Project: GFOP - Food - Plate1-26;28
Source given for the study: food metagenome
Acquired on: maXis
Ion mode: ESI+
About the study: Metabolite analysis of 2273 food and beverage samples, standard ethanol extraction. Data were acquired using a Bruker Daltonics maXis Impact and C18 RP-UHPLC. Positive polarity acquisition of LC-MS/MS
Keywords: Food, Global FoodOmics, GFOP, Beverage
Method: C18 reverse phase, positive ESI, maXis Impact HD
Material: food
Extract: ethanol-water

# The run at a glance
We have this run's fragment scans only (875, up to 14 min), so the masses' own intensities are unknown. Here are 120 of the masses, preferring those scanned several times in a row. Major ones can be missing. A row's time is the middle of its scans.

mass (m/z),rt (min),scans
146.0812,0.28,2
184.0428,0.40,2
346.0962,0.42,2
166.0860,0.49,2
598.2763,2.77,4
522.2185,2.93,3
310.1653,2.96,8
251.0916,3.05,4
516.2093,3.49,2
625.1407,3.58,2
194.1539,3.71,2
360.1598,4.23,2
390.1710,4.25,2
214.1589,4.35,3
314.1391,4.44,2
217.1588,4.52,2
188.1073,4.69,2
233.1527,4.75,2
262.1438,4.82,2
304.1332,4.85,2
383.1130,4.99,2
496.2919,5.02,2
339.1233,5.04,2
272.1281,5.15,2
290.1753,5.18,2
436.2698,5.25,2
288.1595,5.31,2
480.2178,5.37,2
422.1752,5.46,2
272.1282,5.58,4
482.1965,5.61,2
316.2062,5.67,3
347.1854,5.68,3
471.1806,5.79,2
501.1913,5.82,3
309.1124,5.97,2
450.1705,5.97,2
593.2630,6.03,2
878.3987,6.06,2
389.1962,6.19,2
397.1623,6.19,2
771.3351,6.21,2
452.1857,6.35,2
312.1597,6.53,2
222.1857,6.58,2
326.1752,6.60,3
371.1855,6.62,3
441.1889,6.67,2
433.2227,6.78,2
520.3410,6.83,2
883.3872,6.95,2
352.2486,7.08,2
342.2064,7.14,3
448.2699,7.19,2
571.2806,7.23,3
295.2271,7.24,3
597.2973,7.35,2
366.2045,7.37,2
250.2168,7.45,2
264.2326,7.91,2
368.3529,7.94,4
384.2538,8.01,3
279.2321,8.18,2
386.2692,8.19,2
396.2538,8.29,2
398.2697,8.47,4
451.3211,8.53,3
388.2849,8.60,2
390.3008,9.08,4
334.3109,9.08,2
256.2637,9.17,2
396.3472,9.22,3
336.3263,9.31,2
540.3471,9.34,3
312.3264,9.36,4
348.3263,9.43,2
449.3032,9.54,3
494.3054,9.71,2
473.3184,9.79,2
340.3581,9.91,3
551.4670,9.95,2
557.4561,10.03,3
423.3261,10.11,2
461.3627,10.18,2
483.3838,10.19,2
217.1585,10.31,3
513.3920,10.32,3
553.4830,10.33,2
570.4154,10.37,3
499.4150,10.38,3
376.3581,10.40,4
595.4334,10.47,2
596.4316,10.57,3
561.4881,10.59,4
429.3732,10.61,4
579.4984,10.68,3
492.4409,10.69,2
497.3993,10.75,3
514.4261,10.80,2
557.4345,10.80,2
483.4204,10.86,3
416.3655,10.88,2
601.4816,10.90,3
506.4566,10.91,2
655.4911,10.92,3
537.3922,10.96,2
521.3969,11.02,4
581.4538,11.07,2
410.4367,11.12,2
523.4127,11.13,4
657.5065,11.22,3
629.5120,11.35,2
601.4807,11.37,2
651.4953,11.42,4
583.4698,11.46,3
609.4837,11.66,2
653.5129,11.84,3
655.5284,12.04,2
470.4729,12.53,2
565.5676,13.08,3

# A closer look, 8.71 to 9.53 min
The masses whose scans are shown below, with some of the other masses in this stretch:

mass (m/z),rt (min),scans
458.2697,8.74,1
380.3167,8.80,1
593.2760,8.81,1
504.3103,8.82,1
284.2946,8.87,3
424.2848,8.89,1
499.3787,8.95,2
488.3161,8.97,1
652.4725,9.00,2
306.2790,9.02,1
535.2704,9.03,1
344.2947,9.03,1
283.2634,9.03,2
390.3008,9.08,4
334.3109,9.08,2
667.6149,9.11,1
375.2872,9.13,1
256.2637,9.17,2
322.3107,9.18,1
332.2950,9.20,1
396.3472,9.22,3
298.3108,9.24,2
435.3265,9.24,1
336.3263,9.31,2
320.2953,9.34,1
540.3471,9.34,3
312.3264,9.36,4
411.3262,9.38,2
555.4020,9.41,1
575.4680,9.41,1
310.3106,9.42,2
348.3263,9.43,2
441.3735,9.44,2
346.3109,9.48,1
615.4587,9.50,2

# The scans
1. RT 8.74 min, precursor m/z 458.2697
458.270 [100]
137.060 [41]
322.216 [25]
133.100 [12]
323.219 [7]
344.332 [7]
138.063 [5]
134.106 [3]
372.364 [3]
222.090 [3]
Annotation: Ion formula probably C30H36NO3+.

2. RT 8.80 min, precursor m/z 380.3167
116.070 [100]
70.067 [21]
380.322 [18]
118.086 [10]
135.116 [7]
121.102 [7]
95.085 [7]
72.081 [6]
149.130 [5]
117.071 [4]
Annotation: A weak lead: FA 18:2 amide of valine, C23H41NO3, [M+H]+.

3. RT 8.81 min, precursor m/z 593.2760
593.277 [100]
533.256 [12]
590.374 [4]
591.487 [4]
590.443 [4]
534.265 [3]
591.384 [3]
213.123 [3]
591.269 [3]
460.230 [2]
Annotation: Ion formula probably C35H37N4O5+.

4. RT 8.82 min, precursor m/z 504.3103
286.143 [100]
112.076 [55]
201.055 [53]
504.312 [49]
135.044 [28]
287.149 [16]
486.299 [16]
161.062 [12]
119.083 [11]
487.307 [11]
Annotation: Neutral losses: H2O to 486.299. Fragments with one fitting formula: 112.076 C6H10NO+.

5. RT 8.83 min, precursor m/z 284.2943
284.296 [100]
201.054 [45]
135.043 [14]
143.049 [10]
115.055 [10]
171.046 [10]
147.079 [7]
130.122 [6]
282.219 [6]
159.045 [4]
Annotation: Ion formula C18H38NO+; adduct and structure open. This scan alone may not settle the call.

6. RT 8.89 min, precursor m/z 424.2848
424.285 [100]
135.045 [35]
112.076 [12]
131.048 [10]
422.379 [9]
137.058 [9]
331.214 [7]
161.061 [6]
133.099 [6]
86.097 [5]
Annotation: Fragments with one fitting formula: 112.076 C6H10NO+, 86.097 C5H12N+. Possible markers: 86.097 (leucine or isoleucine immonium).

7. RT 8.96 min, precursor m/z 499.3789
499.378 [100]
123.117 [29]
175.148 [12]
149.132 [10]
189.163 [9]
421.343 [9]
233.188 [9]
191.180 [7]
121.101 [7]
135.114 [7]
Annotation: Ion formula C32H51O4+; adduct and structure open. Class: Prenol lipids.

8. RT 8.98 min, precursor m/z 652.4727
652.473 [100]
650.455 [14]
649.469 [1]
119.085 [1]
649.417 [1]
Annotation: Ion formula probably C34H69NO8P+. The selected precursor is its M+2 isotope peak.

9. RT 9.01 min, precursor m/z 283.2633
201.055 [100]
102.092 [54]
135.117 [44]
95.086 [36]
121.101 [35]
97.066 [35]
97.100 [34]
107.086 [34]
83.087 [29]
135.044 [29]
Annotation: Ion formula C18H35O2+; adduct and structure open.

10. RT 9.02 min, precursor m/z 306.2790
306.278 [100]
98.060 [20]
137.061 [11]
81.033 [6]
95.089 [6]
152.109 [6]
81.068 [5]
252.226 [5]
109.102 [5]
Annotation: Ion formula C20H36NO+; adduct and structure open. This scan alone may not settle the call.

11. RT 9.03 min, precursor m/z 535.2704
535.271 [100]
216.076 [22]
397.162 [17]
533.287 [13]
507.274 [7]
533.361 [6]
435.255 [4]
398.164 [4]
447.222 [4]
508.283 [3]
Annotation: Reads as siloxane background ion. This scan alone may not settle the call.

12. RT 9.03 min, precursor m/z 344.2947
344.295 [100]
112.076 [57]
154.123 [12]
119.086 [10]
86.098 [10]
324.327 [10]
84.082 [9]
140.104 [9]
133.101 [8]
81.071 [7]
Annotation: A weak lead: FA 18:4 amide of piperidine, C23H37NO, [M+H]+.

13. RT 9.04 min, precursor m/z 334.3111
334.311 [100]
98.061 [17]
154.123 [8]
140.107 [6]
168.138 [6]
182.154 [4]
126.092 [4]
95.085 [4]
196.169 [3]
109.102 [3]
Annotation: Ion formula C22H40NO+; adduct and structure open. Class: Pyrrolidines.

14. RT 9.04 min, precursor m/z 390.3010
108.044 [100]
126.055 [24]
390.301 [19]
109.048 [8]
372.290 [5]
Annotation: Likely formula C24H39NO3 ([M+H]+, ion C24H40NO3+).

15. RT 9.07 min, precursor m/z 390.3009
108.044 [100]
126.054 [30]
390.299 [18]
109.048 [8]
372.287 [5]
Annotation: Likely formula C24H39NO3 ([M+H]+, ion C24H40NO3+).

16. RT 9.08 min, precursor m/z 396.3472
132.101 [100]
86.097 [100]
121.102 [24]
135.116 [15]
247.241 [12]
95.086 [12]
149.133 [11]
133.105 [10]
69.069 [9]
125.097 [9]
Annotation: A weak lead: FA 18:1 amide of leucine, C24H45NO3, [M+H]+.

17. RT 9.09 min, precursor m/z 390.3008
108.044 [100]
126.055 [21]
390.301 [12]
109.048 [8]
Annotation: Likely formula C24H39NO3 ([M+H]+, ion C24H40NO3+).

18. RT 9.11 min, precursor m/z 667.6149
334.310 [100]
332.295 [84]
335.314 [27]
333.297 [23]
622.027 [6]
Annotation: A weak lead: FA 18:3 amide of isobutylamine, C22H39NO, [2M+H]+. Another ion of the same compound would help confirm this.

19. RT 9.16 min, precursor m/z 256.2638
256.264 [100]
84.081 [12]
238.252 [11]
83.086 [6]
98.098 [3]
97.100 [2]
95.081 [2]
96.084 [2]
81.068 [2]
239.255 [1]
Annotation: Likely formula C16H33NO ([M+H]+, ion C16H34NO+). This scan alone may not settle the call.

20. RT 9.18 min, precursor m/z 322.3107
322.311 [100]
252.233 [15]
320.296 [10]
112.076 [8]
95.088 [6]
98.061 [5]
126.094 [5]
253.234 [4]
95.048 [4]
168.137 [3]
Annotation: Likely formula C21H39NO ([M+H]+, ion C21H40NO+).

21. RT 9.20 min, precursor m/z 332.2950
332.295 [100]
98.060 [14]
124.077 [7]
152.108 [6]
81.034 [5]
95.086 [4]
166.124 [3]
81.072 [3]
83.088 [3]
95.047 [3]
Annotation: A weak lead: FA 18:3 amide of pyrrolidine, C22H37NO, [M+H]+.

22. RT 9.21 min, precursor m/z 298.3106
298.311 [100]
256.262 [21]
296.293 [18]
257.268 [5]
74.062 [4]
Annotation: Ion formula C19H40NO+; adduct and structure open. This scan alone may not settle the call.

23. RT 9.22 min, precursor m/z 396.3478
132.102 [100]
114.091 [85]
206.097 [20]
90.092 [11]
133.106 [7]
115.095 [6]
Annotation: A weak lead: FA 18:1 amide of leucine, C24H45NO3, [M+H]+.

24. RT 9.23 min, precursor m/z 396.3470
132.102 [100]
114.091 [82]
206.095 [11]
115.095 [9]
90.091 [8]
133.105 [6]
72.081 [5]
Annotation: A weak lead: FA 18:1 amide of leucine, C24H45NO3, [M+H]+.

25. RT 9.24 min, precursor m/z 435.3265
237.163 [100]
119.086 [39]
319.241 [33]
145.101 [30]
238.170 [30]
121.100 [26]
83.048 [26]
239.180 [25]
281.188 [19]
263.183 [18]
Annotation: Ion formula probably C30H43O2+.

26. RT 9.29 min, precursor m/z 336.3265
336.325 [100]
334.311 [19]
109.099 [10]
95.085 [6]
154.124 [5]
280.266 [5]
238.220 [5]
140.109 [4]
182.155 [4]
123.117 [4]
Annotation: Ion formula probably C22H42NO+.

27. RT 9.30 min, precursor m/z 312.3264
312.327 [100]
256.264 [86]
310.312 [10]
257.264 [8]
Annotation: Ion formula C20H42NO+; adduct and structure open. This scan alone may not settle the call.

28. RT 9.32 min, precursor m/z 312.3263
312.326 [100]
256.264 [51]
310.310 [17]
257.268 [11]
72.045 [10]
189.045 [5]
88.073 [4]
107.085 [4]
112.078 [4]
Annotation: [M+H]+ of C20H41NO; a weak lead is N-ethyloctadecanamide, CCCCCCCCCCCCCCCCCC(=O)NCC or something close to it. Class: Fatty Acyls.

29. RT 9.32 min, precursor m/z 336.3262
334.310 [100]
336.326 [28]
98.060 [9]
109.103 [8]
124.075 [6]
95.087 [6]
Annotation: Ion formula probably C22H42NO+.

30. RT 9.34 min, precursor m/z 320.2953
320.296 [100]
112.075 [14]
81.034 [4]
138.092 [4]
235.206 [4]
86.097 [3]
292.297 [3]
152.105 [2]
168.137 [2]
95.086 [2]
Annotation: Likely formula C21H37NO ([M+H]+, ion C21H38NO+).

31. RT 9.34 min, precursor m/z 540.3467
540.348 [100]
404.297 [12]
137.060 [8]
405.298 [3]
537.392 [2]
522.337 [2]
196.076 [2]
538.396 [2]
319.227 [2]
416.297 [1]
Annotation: Tentative formulas, best first: C28H50N3O5S+ 0.43. Neutral losses: H2O to 522.337. Fragments with one fitting formula: 137.060 C8H9O2+.

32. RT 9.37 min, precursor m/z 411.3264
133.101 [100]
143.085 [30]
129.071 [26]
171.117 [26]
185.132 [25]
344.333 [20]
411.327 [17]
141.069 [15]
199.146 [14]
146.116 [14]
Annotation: Fragments with one fitting formula: 171.117 C13H15+, 143.085 C11H11+, 141.069 C11H9+, 133.101 C10H13+.

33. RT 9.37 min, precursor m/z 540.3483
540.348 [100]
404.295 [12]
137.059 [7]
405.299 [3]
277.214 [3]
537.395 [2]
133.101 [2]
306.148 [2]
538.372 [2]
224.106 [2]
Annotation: Fragments with one fitting formula: 133.101 C10H13+.

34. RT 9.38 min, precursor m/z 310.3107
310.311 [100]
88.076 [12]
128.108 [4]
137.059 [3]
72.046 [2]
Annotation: Ion formula C20H40NO+; adduct and structure open.
Ranked candidates:
0.12 N,N-Dimethylsphingosine, CCCCCCCCCCCCCC=CC(O)C(CO)N(C)C as [M+H-H2O]+
0.04 N-[(Z)-hexadec-7-enyl]-2-methylpropanamide, CCCCCCCCC=CCCCCCCNC(=O)C(C)C as [M+H]+
0.03 N-[(Z)-octadec-9-enyl]acetamide, CCCCCCCCC=CCCCCCCCCNC(C)=O as [M+H]+
0.81 other

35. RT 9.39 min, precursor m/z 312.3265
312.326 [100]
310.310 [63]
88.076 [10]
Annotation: Likely formula C20H41NO ([M+H]+, ion C20H42NO+).

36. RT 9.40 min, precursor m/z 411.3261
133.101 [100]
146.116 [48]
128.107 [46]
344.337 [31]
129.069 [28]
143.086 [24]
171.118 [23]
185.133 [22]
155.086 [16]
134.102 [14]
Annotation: Fragments with one fitting formula: 155.086 C12H11+, 143.086 C11H11+, 133.101 C10H13+, 128.107 C7H14NO+.

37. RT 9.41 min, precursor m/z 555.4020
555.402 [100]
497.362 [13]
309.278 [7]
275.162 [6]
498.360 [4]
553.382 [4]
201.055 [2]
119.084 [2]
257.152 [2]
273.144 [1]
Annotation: Unknown.

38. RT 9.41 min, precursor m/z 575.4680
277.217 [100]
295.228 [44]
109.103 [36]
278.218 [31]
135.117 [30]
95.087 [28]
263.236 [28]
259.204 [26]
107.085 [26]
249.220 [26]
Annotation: Ion formula probably C36H63O5+. The call may need more than this one scan.

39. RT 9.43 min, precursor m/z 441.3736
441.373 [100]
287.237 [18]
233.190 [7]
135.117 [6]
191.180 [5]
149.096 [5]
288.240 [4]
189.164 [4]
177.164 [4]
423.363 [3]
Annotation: Likely 11-oxo-alpha-amyrin, CC1CCC2(C)CCC3(C)C(=CC(=O)C4C5(C)CCC(O)C(C)(C)C5CCC43C)C2C1C (C30H48O2, [M+H]+). Class: Prenol lipids.
Ranked candidates for C30H48O2 [M+H]+:
0.72 11-oxo-alpha-amyrin, CC1CCC2(C)CCC3(C)C(=CC(=O)C4C5(C)CCC(O)C(C)(C)C5CCC43C)C2C1C
0.16 11-oxo-beta-amyrin, CC1(C)CCC2(C)CCC3(C)C(=CC(=O)C4C5(C)CCC(O)C(C)(C)C5CCC43C)C2C1
0.12 other

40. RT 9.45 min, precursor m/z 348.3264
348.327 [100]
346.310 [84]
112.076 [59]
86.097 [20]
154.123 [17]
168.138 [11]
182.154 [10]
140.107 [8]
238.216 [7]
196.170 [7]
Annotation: Ion formula C23H42NO+; adduct and structure open. Class: Piperidines.

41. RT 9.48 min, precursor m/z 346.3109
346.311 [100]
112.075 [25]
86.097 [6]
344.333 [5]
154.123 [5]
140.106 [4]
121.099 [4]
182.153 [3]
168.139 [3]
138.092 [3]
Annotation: Ion formula C23H40NO+; adduct and structure open. This scan alone may not settle the call.

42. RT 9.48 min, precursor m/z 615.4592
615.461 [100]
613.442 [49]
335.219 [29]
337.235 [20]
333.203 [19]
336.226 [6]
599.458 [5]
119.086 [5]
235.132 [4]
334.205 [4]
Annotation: Ion formula probably C36H64NaO6+. The call may need more than this one scan.

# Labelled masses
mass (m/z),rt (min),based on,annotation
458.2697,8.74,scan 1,tentatively C30H36NO3+
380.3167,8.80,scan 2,"tentatively FA 18:2 amide of valine, C23H41NO3 [M+H]+"
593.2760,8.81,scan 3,tentatively C35H37N4O5+
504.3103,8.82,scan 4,not assigned
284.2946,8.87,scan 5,probably C18H38NO+
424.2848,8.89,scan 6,not assigned
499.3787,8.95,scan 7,C32H51O4+
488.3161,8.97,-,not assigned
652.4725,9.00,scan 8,perhaps an isotope peak of C34H69NO8P+
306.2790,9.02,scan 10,probably C20H36NO+
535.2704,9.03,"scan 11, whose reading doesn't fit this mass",not assigned
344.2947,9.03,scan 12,"tentatively FA 18:4 amide of piperidine, C23H37NO [M+H]+"
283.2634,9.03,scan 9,probably C18H35O2+
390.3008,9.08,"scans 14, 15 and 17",probably C24H39NO3 [M+H]+
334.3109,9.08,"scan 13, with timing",probably [M+H]+ of the molecule that gives 667.6149 (tentatively FA 18:3 amide of isobutylamine)
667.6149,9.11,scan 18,"tentatively FA 18:3 amide of isobutylamine, C22H39NO [2M+H]+"
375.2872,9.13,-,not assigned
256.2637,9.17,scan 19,probably C16H33NO [M+H]+
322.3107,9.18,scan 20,probably C21H39NO [M+H]+
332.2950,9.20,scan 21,"tentatively FA 18:3 amide of pyrrolidine, C22H37NO [M+H]+"
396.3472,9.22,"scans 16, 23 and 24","tentatively FA 18:1 amide of leucine, C24H45NO3 [M+H]+"
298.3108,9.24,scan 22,probably C19H40NO+
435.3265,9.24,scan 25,tentatively C30H43O2+
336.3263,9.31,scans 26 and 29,tentatively C22H42NO+
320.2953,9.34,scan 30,probably C21H37NO [M+H]+
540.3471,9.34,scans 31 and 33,not assigned
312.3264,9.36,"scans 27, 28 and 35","tentatively N-ethyloctadecanamide or an isomer, C20H41NO [M+H]+, usually a lab contaminant"
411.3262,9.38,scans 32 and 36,not assigned
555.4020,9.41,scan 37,not assigned
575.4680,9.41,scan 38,tentatively C36H63O5+
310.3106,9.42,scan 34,C20H40NO+
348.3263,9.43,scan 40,C23H42NO+
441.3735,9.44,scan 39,"likely 11-oxo-alpha-amyrin, C30H48O2 [M+H]+"
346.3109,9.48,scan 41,probably C23H40NO+
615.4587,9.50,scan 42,tentatively C36H64NaO6+

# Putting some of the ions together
- At 9.11 min, 2 masses probably come from one molecule, tentatively FA 18:3 amide of isobutylamine (C22H39NO): 667.6149 [2M+H]+ and 334.3109 [M+H]+.